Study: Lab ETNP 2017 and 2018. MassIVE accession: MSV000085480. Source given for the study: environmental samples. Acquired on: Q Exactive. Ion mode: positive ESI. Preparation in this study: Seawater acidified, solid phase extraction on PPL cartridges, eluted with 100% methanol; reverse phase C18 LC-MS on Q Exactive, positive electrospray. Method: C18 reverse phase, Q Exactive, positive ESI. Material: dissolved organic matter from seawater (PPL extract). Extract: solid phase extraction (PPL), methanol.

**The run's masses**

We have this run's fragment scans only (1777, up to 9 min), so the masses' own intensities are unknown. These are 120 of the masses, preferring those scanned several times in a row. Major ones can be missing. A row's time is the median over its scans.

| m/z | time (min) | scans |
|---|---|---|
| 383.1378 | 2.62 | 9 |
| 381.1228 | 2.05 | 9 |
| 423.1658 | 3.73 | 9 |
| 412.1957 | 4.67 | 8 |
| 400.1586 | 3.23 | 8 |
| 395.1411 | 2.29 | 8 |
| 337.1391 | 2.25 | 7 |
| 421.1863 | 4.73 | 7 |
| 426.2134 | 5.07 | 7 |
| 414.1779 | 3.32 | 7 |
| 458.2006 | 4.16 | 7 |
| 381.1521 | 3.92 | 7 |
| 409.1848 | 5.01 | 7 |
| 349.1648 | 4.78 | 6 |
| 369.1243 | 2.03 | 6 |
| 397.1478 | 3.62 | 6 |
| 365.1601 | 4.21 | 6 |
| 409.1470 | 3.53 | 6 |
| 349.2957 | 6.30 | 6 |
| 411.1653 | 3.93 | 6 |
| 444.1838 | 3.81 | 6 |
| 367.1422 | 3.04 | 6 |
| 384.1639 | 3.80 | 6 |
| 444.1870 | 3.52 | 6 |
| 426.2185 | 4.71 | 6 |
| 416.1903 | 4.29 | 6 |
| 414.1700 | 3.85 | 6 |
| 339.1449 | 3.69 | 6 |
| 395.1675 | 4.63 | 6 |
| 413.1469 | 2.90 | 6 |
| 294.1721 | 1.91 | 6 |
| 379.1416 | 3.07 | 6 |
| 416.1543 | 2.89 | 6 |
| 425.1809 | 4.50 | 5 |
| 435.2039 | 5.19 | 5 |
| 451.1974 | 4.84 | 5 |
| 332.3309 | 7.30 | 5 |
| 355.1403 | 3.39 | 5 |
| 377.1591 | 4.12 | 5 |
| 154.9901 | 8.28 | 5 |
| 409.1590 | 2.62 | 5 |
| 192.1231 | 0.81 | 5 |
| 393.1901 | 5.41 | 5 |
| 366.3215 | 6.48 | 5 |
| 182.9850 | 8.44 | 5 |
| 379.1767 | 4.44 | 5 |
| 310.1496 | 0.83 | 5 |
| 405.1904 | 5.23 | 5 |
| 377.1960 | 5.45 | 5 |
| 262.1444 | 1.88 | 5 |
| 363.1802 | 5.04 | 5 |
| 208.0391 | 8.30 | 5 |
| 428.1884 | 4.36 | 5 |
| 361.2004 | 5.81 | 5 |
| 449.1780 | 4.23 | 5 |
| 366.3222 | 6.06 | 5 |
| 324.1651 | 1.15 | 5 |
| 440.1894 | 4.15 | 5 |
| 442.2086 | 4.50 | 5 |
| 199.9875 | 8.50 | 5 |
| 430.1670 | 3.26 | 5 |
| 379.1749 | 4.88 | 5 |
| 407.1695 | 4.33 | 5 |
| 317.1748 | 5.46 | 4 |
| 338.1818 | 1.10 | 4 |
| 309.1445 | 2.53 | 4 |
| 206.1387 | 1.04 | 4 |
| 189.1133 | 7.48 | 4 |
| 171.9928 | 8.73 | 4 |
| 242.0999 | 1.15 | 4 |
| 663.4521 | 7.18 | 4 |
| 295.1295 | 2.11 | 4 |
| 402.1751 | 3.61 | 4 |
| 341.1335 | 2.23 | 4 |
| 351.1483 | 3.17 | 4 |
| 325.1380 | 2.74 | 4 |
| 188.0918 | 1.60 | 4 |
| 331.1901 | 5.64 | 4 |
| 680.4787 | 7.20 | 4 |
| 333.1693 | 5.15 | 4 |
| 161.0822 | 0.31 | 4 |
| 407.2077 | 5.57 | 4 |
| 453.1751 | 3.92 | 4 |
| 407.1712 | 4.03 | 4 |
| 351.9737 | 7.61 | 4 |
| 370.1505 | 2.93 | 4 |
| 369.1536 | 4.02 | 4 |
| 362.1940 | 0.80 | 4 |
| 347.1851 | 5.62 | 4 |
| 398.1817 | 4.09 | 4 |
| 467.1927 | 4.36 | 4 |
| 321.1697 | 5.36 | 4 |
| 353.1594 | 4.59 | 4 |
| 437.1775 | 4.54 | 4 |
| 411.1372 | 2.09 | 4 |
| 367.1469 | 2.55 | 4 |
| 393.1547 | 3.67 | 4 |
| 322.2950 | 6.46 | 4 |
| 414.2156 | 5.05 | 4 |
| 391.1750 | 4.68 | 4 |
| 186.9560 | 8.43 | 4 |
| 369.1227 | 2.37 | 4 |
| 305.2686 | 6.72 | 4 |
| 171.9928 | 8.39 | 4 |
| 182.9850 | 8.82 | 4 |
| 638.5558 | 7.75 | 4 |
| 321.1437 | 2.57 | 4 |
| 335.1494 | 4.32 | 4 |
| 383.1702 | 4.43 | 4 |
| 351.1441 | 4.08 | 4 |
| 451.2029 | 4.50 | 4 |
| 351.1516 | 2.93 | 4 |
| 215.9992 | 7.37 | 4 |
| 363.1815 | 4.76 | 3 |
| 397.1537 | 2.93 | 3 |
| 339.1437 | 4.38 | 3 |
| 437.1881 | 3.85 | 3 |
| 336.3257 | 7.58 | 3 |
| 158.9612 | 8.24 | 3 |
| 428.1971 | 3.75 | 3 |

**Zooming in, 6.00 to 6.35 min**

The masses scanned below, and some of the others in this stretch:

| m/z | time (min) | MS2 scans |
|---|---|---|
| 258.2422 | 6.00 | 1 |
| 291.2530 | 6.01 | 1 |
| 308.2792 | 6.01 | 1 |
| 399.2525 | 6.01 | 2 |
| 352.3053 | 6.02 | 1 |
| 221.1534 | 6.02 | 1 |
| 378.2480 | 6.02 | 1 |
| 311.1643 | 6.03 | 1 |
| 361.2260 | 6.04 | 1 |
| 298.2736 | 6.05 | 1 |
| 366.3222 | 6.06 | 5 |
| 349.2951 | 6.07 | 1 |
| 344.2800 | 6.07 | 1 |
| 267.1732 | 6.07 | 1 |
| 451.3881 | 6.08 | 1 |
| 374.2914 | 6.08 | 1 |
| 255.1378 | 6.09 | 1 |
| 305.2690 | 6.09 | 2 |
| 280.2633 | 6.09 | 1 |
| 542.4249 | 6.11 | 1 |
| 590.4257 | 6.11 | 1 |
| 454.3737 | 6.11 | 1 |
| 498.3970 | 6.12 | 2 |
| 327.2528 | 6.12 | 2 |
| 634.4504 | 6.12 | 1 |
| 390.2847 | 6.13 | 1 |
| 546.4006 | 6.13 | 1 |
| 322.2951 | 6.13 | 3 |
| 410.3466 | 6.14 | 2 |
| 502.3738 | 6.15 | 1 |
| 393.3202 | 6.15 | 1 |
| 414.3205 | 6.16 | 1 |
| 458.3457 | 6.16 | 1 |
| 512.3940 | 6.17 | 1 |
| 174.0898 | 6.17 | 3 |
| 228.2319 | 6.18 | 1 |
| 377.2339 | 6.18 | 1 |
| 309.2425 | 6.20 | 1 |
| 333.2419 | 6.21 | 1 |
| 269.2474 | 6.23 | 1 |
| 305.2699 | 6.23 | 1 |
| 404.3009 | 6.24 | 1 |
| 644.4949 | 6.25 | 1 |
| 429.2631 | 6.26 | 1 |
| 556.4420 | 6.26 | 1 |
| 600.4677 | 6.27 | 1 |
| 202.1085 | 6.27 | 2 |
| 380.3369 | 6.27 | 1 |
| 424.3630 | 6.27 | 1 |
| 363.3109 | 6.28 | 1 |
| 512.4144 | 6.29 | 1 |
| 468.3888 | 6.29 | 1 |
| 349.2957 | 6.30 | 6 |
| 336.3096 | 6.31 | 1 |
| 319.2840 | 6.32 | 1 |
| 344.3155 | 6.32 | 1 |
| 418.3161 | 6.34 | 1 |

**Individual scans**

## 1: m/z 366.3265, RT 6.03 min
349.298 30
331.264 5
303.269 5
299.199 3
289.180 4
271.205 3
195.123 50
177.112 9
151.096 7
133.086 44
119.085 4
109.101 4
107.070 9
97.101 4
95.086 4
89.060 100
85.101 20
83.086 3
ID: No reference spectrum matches. No formula scored well. Fragments with one fitting formula: 151.096 C6H15O4+, 133.086 C6H13O3+, 107.070 C4H11O3+, 89.060 C4H9O2+, 85.101 C6H13+. Commonly read as 133.086 (polyethylene glycol unit), 89.060 (polyethylene glycol unit), though other structures fit.

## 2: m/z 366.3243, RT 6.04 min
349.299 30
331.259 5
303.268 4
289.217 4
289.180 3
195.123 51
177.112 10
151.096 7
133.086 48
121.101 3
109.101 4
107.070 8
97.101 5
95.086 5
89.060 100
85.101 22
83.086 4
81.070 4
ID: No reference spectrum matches. No formula scored well. Precursor loses NH3 to 349.299. Fragments with one fitting formula: 151.096 C6H15O4+, 133.086 C6H13O3+, 107.070 C4H11O3+, 97.101 C7H13+, 89.060 C4H9O2+, 85.101 C6H13+. Commonly read as 133.086 (polyethylene glycol unit), 89.060 (polyethylene glycol unit), though other structures fit.

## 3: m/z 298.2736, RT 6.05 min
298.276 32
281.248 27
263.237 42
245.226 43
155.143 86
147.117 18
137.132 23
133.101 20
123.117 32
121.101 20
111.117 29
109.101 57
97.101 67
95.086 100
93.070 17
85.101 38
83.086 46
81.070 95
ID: The ion is C18H36NO2+. Confidence 1.00. Likely class: Fatty Acyls.
Peak formulas, by exact mass:
298.276: C18H36NO2+ (precursor)
281.248: C18H33O2+ (loss of NH3)
263.237: C18H31O+ (loss of H2O + NH3)
245.226: C18H29+ (loss of 2 H2O + NH3)
155.143: C10H19O+ (loss of C8H17NO)
147.117: C11H15+
137.132: C10H17+ (loss of C8H19NO2)
133.101: C10H13+
123.117: C9H15+ (loss of C9H21NO2)
121.101: C9H13+
111.117: C8H15+ (loss of C10H21NO2)
109.101: C8H13+ (loss of C10H23NO2)
97.101: C7H13+
95.086: C7H11+
93.070: C7H9+
85.101: C6H13+
83.086: C6H11+
81.070: C6H9+

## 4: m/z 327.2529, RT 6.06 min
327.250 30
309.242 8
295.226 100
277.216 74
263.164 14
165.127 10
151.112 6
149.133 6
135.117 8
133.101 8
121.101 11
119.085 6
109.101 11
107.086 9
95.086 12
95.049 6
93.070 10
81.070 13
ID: C19H35O4+; most likely C19H34O4 as [M+H]+. No structure assigned. Confidence 0.98. Likely class: Fatty Acyls.
Peak formulas, by exact mass:
327.250: C19H35O4+ (precursor)
309.242: C19H33O3+ (loss of H2O)
295.226: C18H31O3+ (loss of CH4O)
277.216: C18H29O2+
165.127: C11H17O+ (loss of C8H18O3)
151.112: C10H15O+ (loss of C9H20O3)
149.133: C11H17+ (loss of C8H18O4)
135.117: C10H15+ (loss of C9H20O4)
133.101: C10H13+
121.101: C9H13+
119.085: C9H11+
109.101: C8H13+
107.086: C8H11+
95.086: C7H11+
95.049: C6H7O+
93.070: C7H9+
81.070: C6H9+
Ranked candidates for C19H34O4 [M+H]+:
methyl 9,12-dioxooctadecanoate, CCCCCCC(=O)CCC(=O)CCCCCCCC(=O)OC, p=0.22
methyl 8,11-dioxooctadecanoate, CCCCCCCC(=O)CCC(=O)CCCCCCC(=O)OC, p=0.03
something else, p=0.75

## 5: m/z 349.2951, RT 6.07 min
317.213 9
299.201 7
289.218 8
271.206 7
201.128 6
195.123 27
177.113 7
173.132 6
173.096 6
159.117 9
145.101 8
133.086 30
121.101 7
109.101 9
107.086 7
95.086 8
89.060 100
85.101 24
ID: [M+H]+ of C19H40O5; a weak lead is 2-[2-[2-(2-undecoxyethoxy)ethoxy]ethoxy]ethanol, CCCCCCCCCCCOCCOCCOCCOCCO or something close to it. Confidence 0.51. Likely class: Organooxygen compounds.
Peak formulas, by exact mass:
195.123: C8H19O5+ (loss of C11H22)
173.132: C13H17+
159.117: C12H15+
145.101: C11H13+
121.101: C9H13+
109.101: C8H13+
107.086: C8H11+
95.086: C7H11+
85.101: C6H13+

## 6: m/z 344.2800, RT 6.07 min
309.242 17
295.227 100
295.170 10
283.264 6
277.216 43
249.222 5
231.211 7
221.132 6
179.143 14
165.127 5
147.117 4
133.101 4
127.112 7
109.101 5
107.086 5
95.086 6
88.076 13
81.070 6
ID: Comes out with scan 4, and together they fit one molecule, C19H34O4, as [M+H]+ there and [M+NH4]+ here. The ion is then C19H38NO4+.
Peak formulas, by exact mass:
309.242: C19H33O3+ (loss of H2O + NH3)
295.227: C18H31O3+
283.264: C18H35O2+ (loss of CH3NO2)
277.216: C18H29O2+
249.222: C17H29O+
231.211: C17H27+
179.143: C12H19O+
165.127: C11H17O+
147.117: C11H15+
127.112: C8H15O+
109.101: C8H13+
107.086: C8H11+
95.086: C7H11+
81.070: C6H9+

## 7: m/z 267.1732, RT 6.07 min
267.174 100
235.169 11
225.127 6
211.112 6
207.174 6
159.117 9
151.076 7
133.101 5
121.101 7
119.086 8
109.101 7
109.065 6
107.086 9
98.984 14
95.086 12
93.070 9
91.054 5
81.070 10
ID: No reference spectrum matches. No formula scored well. Precursor loses C3H6 to 225.127, C4H8 to 211.112. Fragments with one fitting formula: 159.117 C12H15+, 133.101 C10H13+, 121.101 C9H13+, 119.086 C9H11+, 109.101 C8H13+, 109.065 C7H9O+, 107.086 C8H11+, 95.086 C7H11+, 93.070 C7H9+, 91.054 C7H7+, 81.070 C6H9+. Commonly read as 91.054 (benzyl or tropylium), though other structures fit.

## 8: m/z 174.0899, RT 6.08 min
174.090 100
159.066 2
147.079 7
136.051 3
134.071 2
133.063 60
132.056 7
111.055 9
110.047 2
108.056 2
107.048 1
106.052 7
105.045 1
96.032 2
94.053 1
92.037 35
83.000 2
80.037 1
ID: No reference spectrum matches. No formula scored well. Precursor loses HCN to 147.079. Fragments with one fitting formula: 132.056 C7H6N3+.

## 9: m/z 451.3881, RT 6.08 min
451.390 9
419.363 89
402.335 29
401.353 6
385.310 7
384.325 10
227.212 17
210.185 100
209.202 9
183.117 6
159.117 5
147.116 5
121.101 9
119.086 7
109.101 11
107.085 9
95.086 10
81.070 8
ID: The ion is C27H51N2O3+. Confidence 0.97.
Peak formulas, by exact mass:
451.390: C27H51N2O3+ (precursor)
419.363: C26H47N2O2+ (loss of CH4O)
401.353: C26H45N2O+
384.325: C26H42NO+
227.212: C13H27N2O+
210.185: C13H24NO+
209.202: C13H25N2+
183.117: C14H15+
159.117: C12H15+
147.116: C11H15+
121.101: C9H13+
119.086: C9H11+
109.101: C8H13+
107.085: C8H11+
95.086: C7H11+
81.070: C6H9+

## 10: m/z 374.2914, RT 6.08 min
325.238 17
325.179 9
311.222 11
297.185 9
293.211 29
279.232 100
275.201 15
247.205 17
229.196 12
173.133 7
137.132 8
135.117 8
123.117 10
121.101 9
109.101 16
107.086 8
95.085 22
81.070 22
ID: C20H40NO5+; most likely C20H36O5 as [M+NH4]+. No structure assigned. Confidence 0.95.
Peak formulas, by exact mass:
325.238: C19H33O4+
311.222: C18H31O4+
293.211: C18H29O3+
279.232: C18H31O2+
275.201: C18H27O2+
247.205: C17H27O+
229.196: C17H25+
173.133: C13H17+
137.132: C10H17+
135.117: C10H15+
123.117: C9H15+
121.101: C9H13+
109.101: C8H13+
107.086: C8H11+
95.085: C7H11+
81.070: C6H9+

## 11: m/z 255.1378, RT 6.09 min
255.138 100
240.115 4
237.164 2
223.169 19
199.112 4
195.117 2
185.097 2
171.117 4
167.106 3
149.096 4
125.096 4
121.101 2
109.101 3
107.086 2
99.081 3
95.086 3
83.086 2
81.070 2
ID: Tentative composition C17H19O2+. Confidence 0.87.
Peak formulas, by exact mass:
255.138: C17H19O2+ (precursor)
240.115: C16H16O2+•
199.112: C14H15O+ (loss of C3H4O)
195.117: C15H15+ (loss of C2H4O2)
185.097: C13H13O+ (loss of C4H6O)
171.117: C13H15+ (loss of C4H4O2)
167.106: C10H15O2+ (loss of C7H4)
149.096: C10H13O+ (loss of C7H6O)
125.096: C8H13O+ (loss of C9H6O)
121.101: C9H13+ (loss of C8H6O2)
109.101: C8H13+ (loss of C9H6O2)
107.086: C8H11+ (loss of C9H8O2)
99.081: C6H11O+ (loss of C11H8O)
95.086: C7H11+ (loss of C10H8O2)
83.086: C6H11+ (loss of C11H8O2)
81.070: C6H9+ (loss of C11H10O2)

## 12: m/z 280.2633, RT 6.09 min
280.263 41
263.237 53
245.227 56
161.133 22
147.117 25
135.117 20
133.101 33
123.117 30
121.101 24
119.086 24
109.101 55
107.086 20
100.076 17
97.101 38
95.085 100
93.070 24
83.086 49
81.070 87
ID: The ion is C18H34NO+. Confidence 0.99. Likely class: Fatty Acyls.
Peak formulas, by exact mass:
280.263: C18H34NO+ (precursor)
263.237: C18H31O+ (loss of NH3)
245.227: C18H29+ (loss of H2O + NH3)
147.117: C11H15+
135.117: C10H15+ (loss of C8H19NO)
133.101: C10H13+
123.117: C9H15+ (loss of C9H19NO)
121.101: C9H13+ (loss of C9H21NO)
119.086: C9H11+
109.101: C8H13+ (loss of C10H21NO)
107.086: C8H11+ (loss of C10H23NO)
100.076: C5H10NO+ (loss of C13H24)
97.101: C7H13+ (loss of C11H21NO)
95.085: C7H11+ (loss of C11H23NO)
93.070: C7H9+ (loss of C11H25NO)
83.086: C6H11+ (loss of C12H23NO)
81.070: C6H9+ (loss of C12H25NO)

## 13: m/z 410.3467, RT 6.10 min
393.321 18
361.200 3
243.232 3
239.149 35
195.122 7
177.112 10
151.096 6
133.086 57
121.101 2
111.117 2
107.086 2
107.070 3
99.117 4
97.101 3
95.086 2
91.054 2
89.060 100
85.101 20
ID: [M+NH4]+ of C21H44O6; a weak lead is 2-[2-[2-[2-(2-undecoxyethoxy)ethoxy]ethoxy]ethoxy]ethanol, CCCCCCCCCCCOCCOCCOCCOCCOCCO or something close to it. Confidence 0.66. Likely class: Organooxygen compounds.
Peak formulas, by exact mass:
393.321: C21H45O6+ (loss of NH3)
239.149: C10H23O6+ (loss of C11H25N)
195.122: C8H19O5+
151.096: C6H15O4+
85.101: C6H13+

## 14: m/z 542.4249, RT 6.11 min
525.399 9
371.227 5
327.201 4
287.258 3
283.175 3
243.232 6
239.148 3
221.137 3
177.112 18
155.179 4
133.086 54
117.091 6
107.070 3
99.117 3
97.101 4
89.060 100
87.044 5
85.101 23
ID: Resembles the [M+NH4]+ spectrum of Polidocanol (CCCCCCCCCCCCOCCOCCOCCOCCOCCOCCOCCOCCOCCO, m/z 600.4681); the precursor differs by -C3H6O. (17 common, 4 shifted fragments) That gives C27H56O9 ([M+NH4]+). Treat the relationship as a lead only.
Peak formulas, by exact mass:
525.399: C27H57O9+ (loss of NH3)
371.227: C16H35O9+ (loss of C11H25N)
327.201: C14H31O8+
283.175: C12H27O7+
243.232: C15H31O2+
239.148: C10H23O6+
177.112: C8H17O4+
155.179: C11H23+
133.086: C6H13O3+
117.091: C6H13O2+
107.070: C4H11O3+
99.117: C7H15+
97.101: C7H13+
89.060: C4H9O2+
87.044: C4H7O2+
85.101: C6H13+

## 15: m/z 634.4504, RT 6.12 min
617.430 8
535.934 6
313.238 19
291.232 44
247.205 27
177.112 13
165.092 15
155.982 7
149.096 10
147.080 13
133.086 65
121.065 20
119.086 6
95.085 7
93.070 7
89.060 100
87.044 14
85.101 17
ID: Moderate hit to Nonoxynol-9, CCCCCCCCCc1ccc(OCCOCCOCCOCCOCCOCCOCCOCCOCCO)cc1; C33H60O10 as [M+NH4]+. The formula is firmer than the structure. Belongs to Benzenoids > Phenol ethers.
Peak formulas, by exact mass:
291.232: C19H31O2+
247.205: C17H27O+
177.112: C8H17O4+
165.092: C10H13O2+
149.096: C10H13O+
147.080: C10H11O+
133.086: C6H13O3+
121.065: C8H9O+
119.086: C9H11+
93.070: C7H9+
89.060: C4H9O2+
87.044: C4H7O2+
85.101: C6H13+

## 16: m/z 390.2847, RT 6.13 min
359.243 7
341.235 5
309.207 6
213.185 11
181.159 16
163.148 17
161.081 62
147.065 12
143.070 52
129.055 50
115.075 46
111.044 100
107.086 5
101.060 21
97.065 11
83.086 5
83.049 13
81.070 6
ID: C20H40NO6+; most likely C20H36O6 as [M+NH4]+. No structure assigned. Confidence 1.00. Likely class: Fatty Acyls.
Peak formulas, by exact mass:
359.243: C19H35O6+ (loss of CH5N)
309.207: C18H29O4+
213.185: C13H25O2+ (loss of C7H15NO4)
181.159: C12H21O+
163.148: C12H19+
161.081: C7H13O4+
147.065: C6H11O4+
143.070: C7H11O3+
129.055: C6H9O3+
115.075: C6H11O2+
111.044: C6H7O2+
107.086: C8H11+
101.060: C5H9O2+
97.065: C6H9O+
83.086: C6H11+
83.049: C5H7O+
81.070: C6H9+

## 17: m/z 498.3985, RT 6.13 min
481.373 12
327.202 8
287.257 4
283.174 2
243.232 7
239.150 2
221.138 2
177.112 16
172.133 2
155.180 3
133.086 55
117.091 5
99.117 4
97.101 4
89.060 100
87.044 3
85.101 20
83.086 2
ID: [M+NH4]+ of C25H52O8; a weak lead is CCCCCCCCCCCOCCOCCOCCOCCOCCOCCOCCO or something close to it. Confidence 0.56. Likely class: Organooxygen compounds.
Peak formulas, by exact mass:
481.373: C25H53O8+ (loss of NH3)
327.202: C14H31O8+ (loss of C11H25N)
243.232: C15H31O2+
177.112: C8H17O4+
133.086: C6H13O3+
117.091: C6H13O2+
89.060: C4H9O2+
85.101: C6H13+

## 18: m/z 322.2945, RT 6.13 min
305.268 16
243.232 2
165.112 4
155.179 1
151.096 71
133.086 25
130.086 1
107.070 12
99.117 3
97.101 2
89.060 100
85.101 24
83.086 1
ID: [M+NH4]+ of C17H36O4; a weak lead is 2-[2-(2-undecoxyethoxy)ethoxy]ethanol, CCCCCCCCCCCOCCOCCOCCO or something close to it. Confidence 0.69. Likely class: Organooxygen compounds.
Peak formulas, by exact mass:
305.268: C17H37O4+ (loss of NH3)
151.096: C6H15O4+ (loss of C11H25N)
107.070: C4H11O3+
85.101: C6H13+

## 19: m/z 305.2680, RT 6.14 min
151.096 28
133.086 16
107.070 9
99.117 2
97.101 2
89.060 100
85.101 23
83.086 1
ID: Elutes with scan 18, and together they fit one molecule, C17H36O4, as [M+NH4]+ there and [M+H]+ here. Likely 2-[2-(2-undecoxyethoxy)ethoxy]ethanol, CCCCCCCCCCCOCCOCCOCCO or a close isomer (C17H36O4, [M+H]+). Confidence 0.71. Likely class: Organooxygen compounds.
Peak formulas, by exact mass:
151.096: C6H15O4+ (loss of C11H22)
107.070: C4H11O3+ (loss of C13H26O)
85.101: C6H13+

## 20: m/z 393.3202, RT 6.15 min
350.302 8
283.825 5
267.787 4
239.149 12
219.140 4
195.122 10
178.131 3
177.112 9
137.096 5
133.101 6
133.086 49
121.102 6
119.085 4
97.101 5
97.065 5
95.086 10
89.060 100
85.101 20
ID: Comes out with scan 13, and together they fit one molecule, C21H44O6, as [M+NH4]+ there and [M+H]+ here. So this ion is probably C21H45O6+.
Peak formulas, by exact mass:
239.149: C10H23O6+ (loss of C11H22)
195.122: C8H19O5+ (loss of C13H26O)
137.096: C9H13O+
133.101: C10H13+
121.102: C9H13+
119.085: C9H11+
97.101: C7H13+
97.065: C6H9O+
95.086: C7H11+
85.101: C6H13+
Ranked candidates for C21H44O6 [M+H]+:
2-[2-[2-[2-(2-undecoxyethoxy)ethoxy]ethoxy]ethoxy]ethanol, CCCCCCCCCCCOCCOCCOCCOCCOCCO, p=0.51
CCCCCCCCC(C)COCCOCCOCCOCCOCCO, p=0.04
CCCCCCCC(C)CCOCCOCCOCCOCCOCCO, p=0.03
CCCCCCC(C)CCCOCCOCCOCCOCCOCCO, p=0.03
something else, p=0.39

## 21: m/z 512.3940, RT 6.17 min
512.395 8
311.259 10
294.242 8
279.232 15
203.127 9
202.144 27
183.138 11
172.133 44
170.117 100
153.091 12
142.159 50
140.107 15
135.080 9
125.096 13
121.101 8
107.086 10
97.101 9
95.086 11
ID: The ion is C29H54NO6+. Confidence 0.97.
Peak formulas, by exact mass:
512.395: C29H54NO6+ (precursor)
311.259: C19H35O3+
294.242: C18H32NO2+
279.232: C18H31O2+
203.127: C10H19O4+
202.144: C10H20NO3+
183.138: C11H19O2+
172.133: C9H18NO2+
170.117: C9H16NO2+
153.091: C9H13O2+
142.159: C9H20N+
140.107: C8H14NO+
135.080: C9H11O+
125.096: C8H13O+
121.101: C9H13+
107.086: C8H11+
97.101: C7H13+
95.086: C7H11+

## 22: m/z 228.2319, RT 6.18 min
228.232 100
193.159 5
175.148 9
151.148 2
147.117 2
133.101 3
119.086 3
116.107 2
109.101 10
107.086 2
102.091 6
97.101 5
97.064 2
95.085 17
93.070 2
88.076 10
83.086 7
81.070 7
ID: The ion is C14H30NO+. Confidence 0.95.
Peak formulas, by exact mass:
228.232: C14H30NO+ (precursor)
151.148: C11H19+
116.107: C6H14NO+ (loss of C8H16)
109.101: C8H13+
107.086: C8H11+
102.091: C5H12NO+ (loss of C9H18)
97.101: C7H13+ (loss of C7H17NO)
97.064: C6H9O+
95.085: C7H11+
93.070: C7H9+
88.076: C4H10NO+ (loss of C10H20)
83.086: C6H11+ (loss of C8H19NO)
81.070: C6H9+

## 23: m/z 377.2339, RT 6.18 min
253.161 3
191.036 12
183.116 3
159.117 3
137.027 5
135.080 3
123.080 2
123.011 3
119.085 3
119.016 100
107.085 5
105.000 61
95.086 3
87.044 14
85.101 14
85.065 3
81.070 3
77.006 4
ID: C19H37O5S+; most likely C19H36O5S as [M+H]+. No structure assigned. Confidence 0.91. Likely class: Carboxylic acids and derivatives.
Peak formulas, by exact mass:
191.036: C7H11O4S+ (loss of C12H26O)
137.027: C4H9O3S+
119.016: C4H7O2S+
107.085: C8H11+
105.000: C3H5O2S+
87.044: C4H7O2+
85.101: C6H13+
77.006: C2H5OS+

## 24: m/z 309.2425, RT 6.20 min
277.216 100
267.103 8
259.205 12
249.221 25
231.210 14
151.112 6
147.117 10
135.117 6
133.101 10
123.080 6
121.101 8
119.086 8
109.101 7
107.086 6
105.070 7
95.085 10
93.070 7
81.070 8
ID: Appears at about the same time as scan 4, and together they fit one molecule, C19H34O4, as [M+H]+ there and [M+H-H2O]+ here. That would make the ion C19H33O3+.
Peak formulas, by exact mass:
277.216: C18H29O2+ (loss of CH4O)
259.205: C18H27O+
249.221: C17H29O+ (loss of C2H4O2)
231.210: C17H27+ (loss of C2H6O3)
151.112: C10H15O+ (loss of C9H18O2)
147.117: C11H15+ (loss of C8H18O3)
135.117: C10H15+ (loss of C9H18O3)
133.101: C10H13+ (loss of C9H20O3)
123.080: C8H11O+ (loss of C11H22O2)
121.101: C9H13+ (loss of C10H20O3)
119.086: C9H11+ (loss of C10H22O3)
109.101: C8H13+
107.086: C8H11+
105.070: C8H9+
95.085: C7H11+
93.070: C7H9+
81.070: C6H9+

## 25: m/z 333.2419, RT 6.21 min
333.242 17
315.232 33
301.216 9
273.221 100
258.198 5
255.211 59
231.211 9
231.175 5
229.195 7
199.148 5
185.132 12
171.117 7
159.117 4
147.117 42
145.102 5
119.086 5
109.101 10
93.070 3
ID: C21H33O3+; most likely C21H32O3 as [M+H]+. No structure assigned. Confidence 0.87. Likely class: Prenol lipids.
Peak formulas, by exact mass:
333.242: C21H33O3+ (precursor)
315.232: C21H31O2+ (loss of H2O)
301.216: C20H29O2+ (loss of CH4O)
273.221: C19H29O+ (loss of C2H4O2)
255.211: C19H27+ (loss of C2H6O3)
231.211: C17H27+ (loss of C4H6O3)
231.175: C16H23O+ (loss of C5H10O2)
229.195: C17H25+ (loss of C4H8O3)
199.148: C15H19+ (loss of C6H14O3)
185.132: C14H17+ (loss of C7H16O3)
171.117: C13H15+ (loss of C8H18O3)
147.117: C11H15+ (loss of C10H18O3)
145.102: C11H13+ (loss of C10H20O3)
119.086: C9H11+
109.101: C8H13+

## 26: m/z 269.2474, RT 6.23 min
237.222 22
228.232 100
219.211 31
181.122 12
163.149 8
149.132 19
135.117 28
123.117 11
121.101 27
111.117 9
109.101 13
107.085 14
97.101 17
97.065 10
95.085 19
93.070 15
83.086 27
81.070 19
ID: The ion is C17H33O2+. Confidence 0.99.
Peak formulas, by exact mass:
237.222: C16H29O+ (loss of CH4O)
219.211: C16H27+
135.117: C10H15+
123.117: C9H15+ (loss of C8H18O2)
121.101: C9H13+
111.117: C8H15+ (loss of C9H18O2)
109.101: C8H13+ (loss of C9H20O2)
107.085: C8H11+
97.101: C7H13+ (loss of C10H20O2)
97.065: C6H9O+ (loss of C11H24O)
95.085: C7H11+ (loss of C10H22O2)
93.070: C7H9+
83.086: C6H11+ (loss of C11H22O2)
81.070: C6H9+ (loss of C11H24O2)

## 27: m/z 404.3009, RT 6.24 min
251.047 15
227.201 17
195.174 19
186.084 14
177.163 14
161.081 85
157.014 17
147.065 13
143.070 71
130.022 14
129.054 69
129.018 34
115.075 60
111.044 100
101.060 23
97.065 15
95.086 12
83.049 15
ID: Tentative composition C21H42NO6+. Confidence 0.56.
Peak formulas, by exact mass:
227.201: C14H27O2+ (loss of C7H15NO4)
195.174: C13H23O+
177.163: C13H21+
161.081: C7H13O4+
157.014: C6H5O5+
147.065: C6H11O4+
143.070: C7H11O3+
129.054: C6H9O3+
129.018: C5H5O4+
115.075: C6H11O2+
111.044: C6H7O2+
101.060: C5H9O2+
97.065: C6H9O+
95.086: C7H11+
83.049: C5H7O+

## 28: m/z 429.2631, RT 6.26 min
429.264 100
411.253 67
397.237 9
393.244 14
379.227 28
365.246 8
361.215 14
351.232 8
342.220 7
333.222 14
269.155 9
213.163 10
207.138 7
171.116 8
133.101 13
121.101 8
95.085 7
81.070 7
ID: The ion is C26H37O5+. Confidence 0.99.
Peak formulas, by exact mass:
429.264: C26H37O5+ (precursor)
411.253: C26H35O4+ (loss of H2O)
397.237: C25H33O4+ (loss of CH4O)
379.227: C25H31O3+
365.246: C25H33O2+ (loss of CH2O2 + H2O)
361.215: C25H29O2+
351.232: C24H31O2+ (loss of C2H6O3)
333.222: C24H29O+
269.155: C18H21O2+ (loss of C8H16O3)
213.163: C16H21+
207.138: C13H19O2+
171.116: C13H15+
133.101: C10H13+
121.101: C9H13+
95.085: C7H11+
81.070: C6H9+

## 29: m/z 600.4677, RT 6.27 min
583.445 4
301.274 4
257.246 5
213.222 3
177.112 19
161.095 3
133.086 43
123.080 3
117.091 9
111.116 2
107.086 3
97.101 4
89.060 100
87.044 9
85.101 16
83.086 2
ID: Formula C30H62O10, ion [M+NH4]+. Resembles Polidocanol (CCCCCCCCCCCCOCCOCCOCCOCCOCCOCCOCCOCCOCCO) but not peak for peak; possibly an isomer. Chain, branch and double-bond positions are not determined. Compound class: Organic oxygen compounds / Organooxygen compounds.
Peak formulas, by exact mass:
301.274: C18H37O3+
177.112: C8H17O4+
133.086: C6H13O3+
117.091: C6H13O2+
89.060: C4H9O2+
85.101: C6H13+

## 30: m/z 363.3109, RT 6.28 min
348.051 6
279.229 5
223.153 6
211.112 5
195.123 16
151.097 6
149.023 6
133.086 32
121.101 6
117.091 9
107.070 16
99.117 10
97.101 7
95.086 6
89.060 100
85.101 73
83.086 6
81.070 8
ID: The ion is C20H43O5+. Confidence 1.00. Likely class: Organooxygen compounds.
Peak formulas, by exact mass:
195.123: C8H19O5+ (loss of C12H24)
151.097: C6H15O4+
121.101: C9H13+
117.091: C6H13O2+
107.070: C4H11O3+
99.117: C7H15+
97.101: C7H13+
95.086: C7H11+
85.101: C6H13+
83.086: C6H11+
81.070: C6H9+

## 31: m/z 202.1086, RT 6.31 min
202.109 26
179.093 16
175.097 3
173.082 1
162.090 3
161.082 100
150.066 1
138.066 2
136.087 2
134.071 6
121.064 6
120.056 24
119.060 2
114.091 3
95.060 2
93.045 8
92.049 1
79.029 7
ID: The ion is C10H12N5+. Confidence 0.99.
Peak formulas, by exact mass:
202.109: C10H12N5+ (precursor)
161.082: C8H9N4+ (loss of C2H3N)
134.071: C7H8N3+ (loss of C3H4N2)
120.056: C6H6N3+ (loss of C4H6N2)
93.045: C5H5N2+ (loss of C5H7N3)
79.029: C4H3N2+ (loss of C6H9N3)

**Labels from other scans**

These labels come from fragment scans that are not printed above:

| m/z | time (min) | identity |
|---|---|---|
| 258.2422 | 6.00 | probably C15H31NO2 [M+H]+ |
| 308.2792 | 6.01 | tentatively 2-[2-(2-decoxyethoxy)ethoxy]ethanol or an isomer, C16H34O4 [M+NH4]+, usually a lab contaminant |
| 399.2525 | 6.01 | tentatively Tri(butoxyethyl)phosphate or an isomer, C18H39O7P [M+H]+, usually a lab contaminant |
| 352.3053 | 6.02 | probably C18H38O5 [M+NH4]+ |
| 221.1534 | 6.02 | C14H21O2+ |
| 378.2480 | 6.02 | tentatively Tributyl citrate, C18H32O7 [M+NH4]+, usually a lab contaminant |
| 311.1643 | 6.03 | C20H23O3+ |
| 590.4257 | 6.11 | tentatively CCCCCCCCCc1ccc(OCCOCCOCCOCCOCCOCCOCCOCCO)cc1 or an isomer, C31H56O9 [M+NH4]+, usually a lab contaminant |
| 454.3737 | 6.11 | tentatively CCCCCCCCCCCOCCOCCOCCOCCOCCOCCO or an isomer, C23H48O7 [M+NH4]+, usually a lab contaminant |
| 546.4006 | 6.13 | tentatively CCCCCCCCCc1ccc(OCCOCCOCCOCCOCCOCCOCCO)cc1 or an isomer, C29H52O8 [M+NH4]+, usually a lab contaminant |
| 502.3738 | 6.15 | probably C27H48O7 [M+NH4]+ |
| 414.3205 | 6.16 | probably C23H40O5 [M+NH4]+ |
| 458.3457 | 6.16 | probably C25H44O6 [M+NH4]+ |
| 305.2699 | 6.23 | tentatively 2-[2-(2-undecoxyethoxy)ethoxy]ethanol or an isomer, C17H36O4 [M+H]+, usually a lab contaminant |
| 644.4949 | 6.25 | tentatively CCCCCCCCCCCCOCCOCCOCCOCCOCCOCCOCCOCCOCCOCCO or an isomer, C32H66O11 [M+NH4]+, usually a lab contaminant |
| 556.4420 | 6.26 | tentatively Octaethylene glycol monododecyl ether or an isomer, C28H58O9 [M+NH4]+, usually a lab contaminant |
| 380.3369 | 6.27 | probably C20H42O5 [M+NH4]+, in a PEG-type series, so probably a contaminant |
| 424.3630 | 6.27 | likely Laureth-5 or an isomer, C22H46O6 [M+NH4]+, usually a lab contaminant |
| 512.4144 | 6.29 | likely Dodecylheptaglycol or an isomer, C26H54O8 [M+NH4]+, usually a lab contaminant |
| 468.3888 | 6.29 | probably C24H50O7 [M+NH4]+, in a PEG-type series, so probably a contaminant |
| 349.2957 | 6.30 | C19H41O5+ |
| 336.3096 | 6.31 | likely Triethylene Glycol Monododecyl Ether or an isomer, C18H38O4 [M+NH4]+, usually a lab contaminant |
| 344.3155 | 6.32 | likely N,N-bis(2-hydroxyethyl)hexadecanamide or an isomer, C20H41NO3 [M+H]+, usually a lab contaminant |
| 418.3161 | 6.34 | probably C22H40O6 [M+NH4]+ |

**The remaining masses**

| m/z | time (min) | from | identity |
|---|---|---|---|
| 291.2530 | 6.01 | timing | probably [M+H]+ of the molecule that gives 308.2792 (tentatively 2-[2-(2-decoxyethoxy)ethoxy]ethanol or an isomer), usually a lab contaminant |
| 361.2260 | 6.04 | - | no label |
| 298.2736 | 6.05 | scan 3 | C18H36NO2+ |
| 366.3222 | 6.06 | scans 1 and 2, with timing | probably [M+NH4]+ of the molecule that gives 349.2951 (C19H40O5), usually a lab contaminant |
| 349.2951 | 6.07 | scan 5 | tentatively 2-[2-[2-(2-undecoxyethoxy)ethoxy]ethoxy]ethanol or an isomer, C19H40O5 [M+H]+, usually a lab contaminant |
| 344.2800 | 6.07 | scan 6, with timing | probably [M+NH4]+ of the molecule that gives 327.2528 (C19H34O4) |
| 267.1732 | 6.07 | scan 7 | no label |
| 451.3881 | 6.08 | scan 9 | C27H51N2O3+ |
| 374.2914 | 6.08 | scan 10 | probably C20H36O5 [M+NH4]+ |
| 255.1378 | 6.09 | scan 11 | tentatively C17H19O2+ |
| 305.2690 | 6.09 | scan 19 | likely 2-[2-(2-undecoxyethoxy)ethoxy]ethanol or an isomer, C17H36O4 [M+H]+, usually a lab contaminant |
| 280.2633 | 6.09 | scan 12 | C18H34NO+ |
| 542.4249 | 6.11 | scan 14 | probably C27H56O9 [M+NH4]+ |
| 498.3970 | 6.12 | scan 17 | tentatively CCCCCCCCCCCOCCOCCOCCOCCOCCOCCOCCO or an isomer, C25H52O8 [M+NH4]+, usually a lab contaminant |
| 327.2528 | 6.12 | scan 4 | probably C19H34O4 [M+H]+ |
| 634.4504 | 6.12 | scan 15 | tentatively Nonoxynol-9 or an isomer, C33H60O10 [M+NH4]+, usually a lab contaminant |
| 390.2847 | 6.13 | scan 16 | probably C20H36O6 [M+NH4]+ |
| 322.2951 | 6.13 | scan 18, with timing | probably [M+NH4]+ of the molecule that gives 305.2690 (likely 2-[2-(2-undecoxyethoxy)ethoxy]ethanol or an isomer), usually a lab contaminant |
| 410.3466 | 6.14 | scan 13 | tentatively 2-[2-[2-[2-(2-undecoxyethoxy)ethoxy]ethoxy]ethoxy]ethanol or an isomer, C21H44O6 [M+NH4]+, usually a lab contaminant |
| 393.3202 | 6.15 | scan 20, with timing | probably [M+H]+ of the molecule that gives 410.3466 (C21H44O6), usually a lab contaminant |
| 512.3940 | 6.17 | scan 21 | C29H54NO6+ |
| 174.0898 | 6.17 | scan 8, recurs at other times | no label (perhaps background, or a peak's tail) |
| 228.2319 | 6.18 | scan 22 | C14H30NO+ |
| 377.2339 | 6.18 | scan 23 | probably C19H36O5S [M+H]+ |
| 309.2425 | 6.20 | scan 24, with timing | probably [M+H-H2O]+ of the molecule that gives 327.2528 (C19H34O4) |
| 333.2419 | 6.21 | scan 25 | probably C21H32O3 [M+H]+ |
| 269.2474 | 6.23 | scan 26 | C17H33O2+ |
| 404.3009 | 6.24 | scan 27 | tentatively C21H42NO6+ |
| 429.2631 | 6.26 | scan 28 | C26H37O5+ |
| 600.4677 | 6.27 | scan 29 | tentatively Polidocanol or an isomer, C30H62O10 [M+NH4]+, usually a lab contaminant |
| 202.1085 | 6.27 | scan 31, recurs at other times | C10H12N5+ (perhaps background, or a peak's tail) |
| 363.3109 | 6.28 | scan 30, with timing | probably [M+H]+ of the molecule that gives 380.3369 (C20H42O5), in a PEG-type series, so probably a contaminant |
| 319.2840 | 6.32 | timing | probably [M+H]+ of the molecule that gives 336.3096 (likely Triethylene Glycol Monododecyl Ether or an isomer), usually a lab contaminant |

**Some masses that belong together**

- At 6.01 min, 2 masses probably come from one molecule, tentatively 2-[2-(2-decoxyethoxy)ethoxy]ethanol or an isomer (C16H34O4), usually a lab contaminant: 308.2792 [M+NH4]+ and 291.2530 [M+H]+.
- At 6.07 min, 2 masses probably come from one molecule, tentatively 2-[2-[2-(2-undecoxyethoxy)ethoxy]ethoxy]ethanol or an isomer (C19H40O5), usually a lab contaminant: 349.2951 [M+H]+ and 366.3222 [M+NH4]+.
- At 6.09 min, 2 masses probably come from one molecule, likely 2-[2-(2-undecoxyethoxy)ethoxy]ethanol or an isomer (C17H36O4), usually a lab contaminant: 305.2690 [M+H]+ and 322.2951 [M+NH4]+.
- At 6.12 min, 3 masses probably come from one molecule, C19H34O4: 327.2528 [M+H]+, 344.2800 [M+NH4]+ and 309.2425 [M+H-H2O]+.
- At 6.14 min, 2 masses probably come from one molecule, tentatively 2-[2-[2-[2-(2-undecoxyethoxy)ethoxy]ethoxy]ethoxy]ethanol or an isomer (C21H44O6), usually a lab contaminant: 410.3466 [M+NH4]+ and 393.3202 [M+H]+.
- At 6.27 min, 2 masses probably come from one molecule, C20H42O5, in a PEG-type series, so probably a contaminant: 380.3369 [M+NH4]+ and 363.3109 [M+H]+.
- At 6.31 min, 2 masses probably come from one molecule, likely Triethylene Glycol Monododecyl Ether or an isomer (C18H38O4), usually a lab contaminant: 336.3096 [M+NH4]+ and 319.2840 [M+H]+.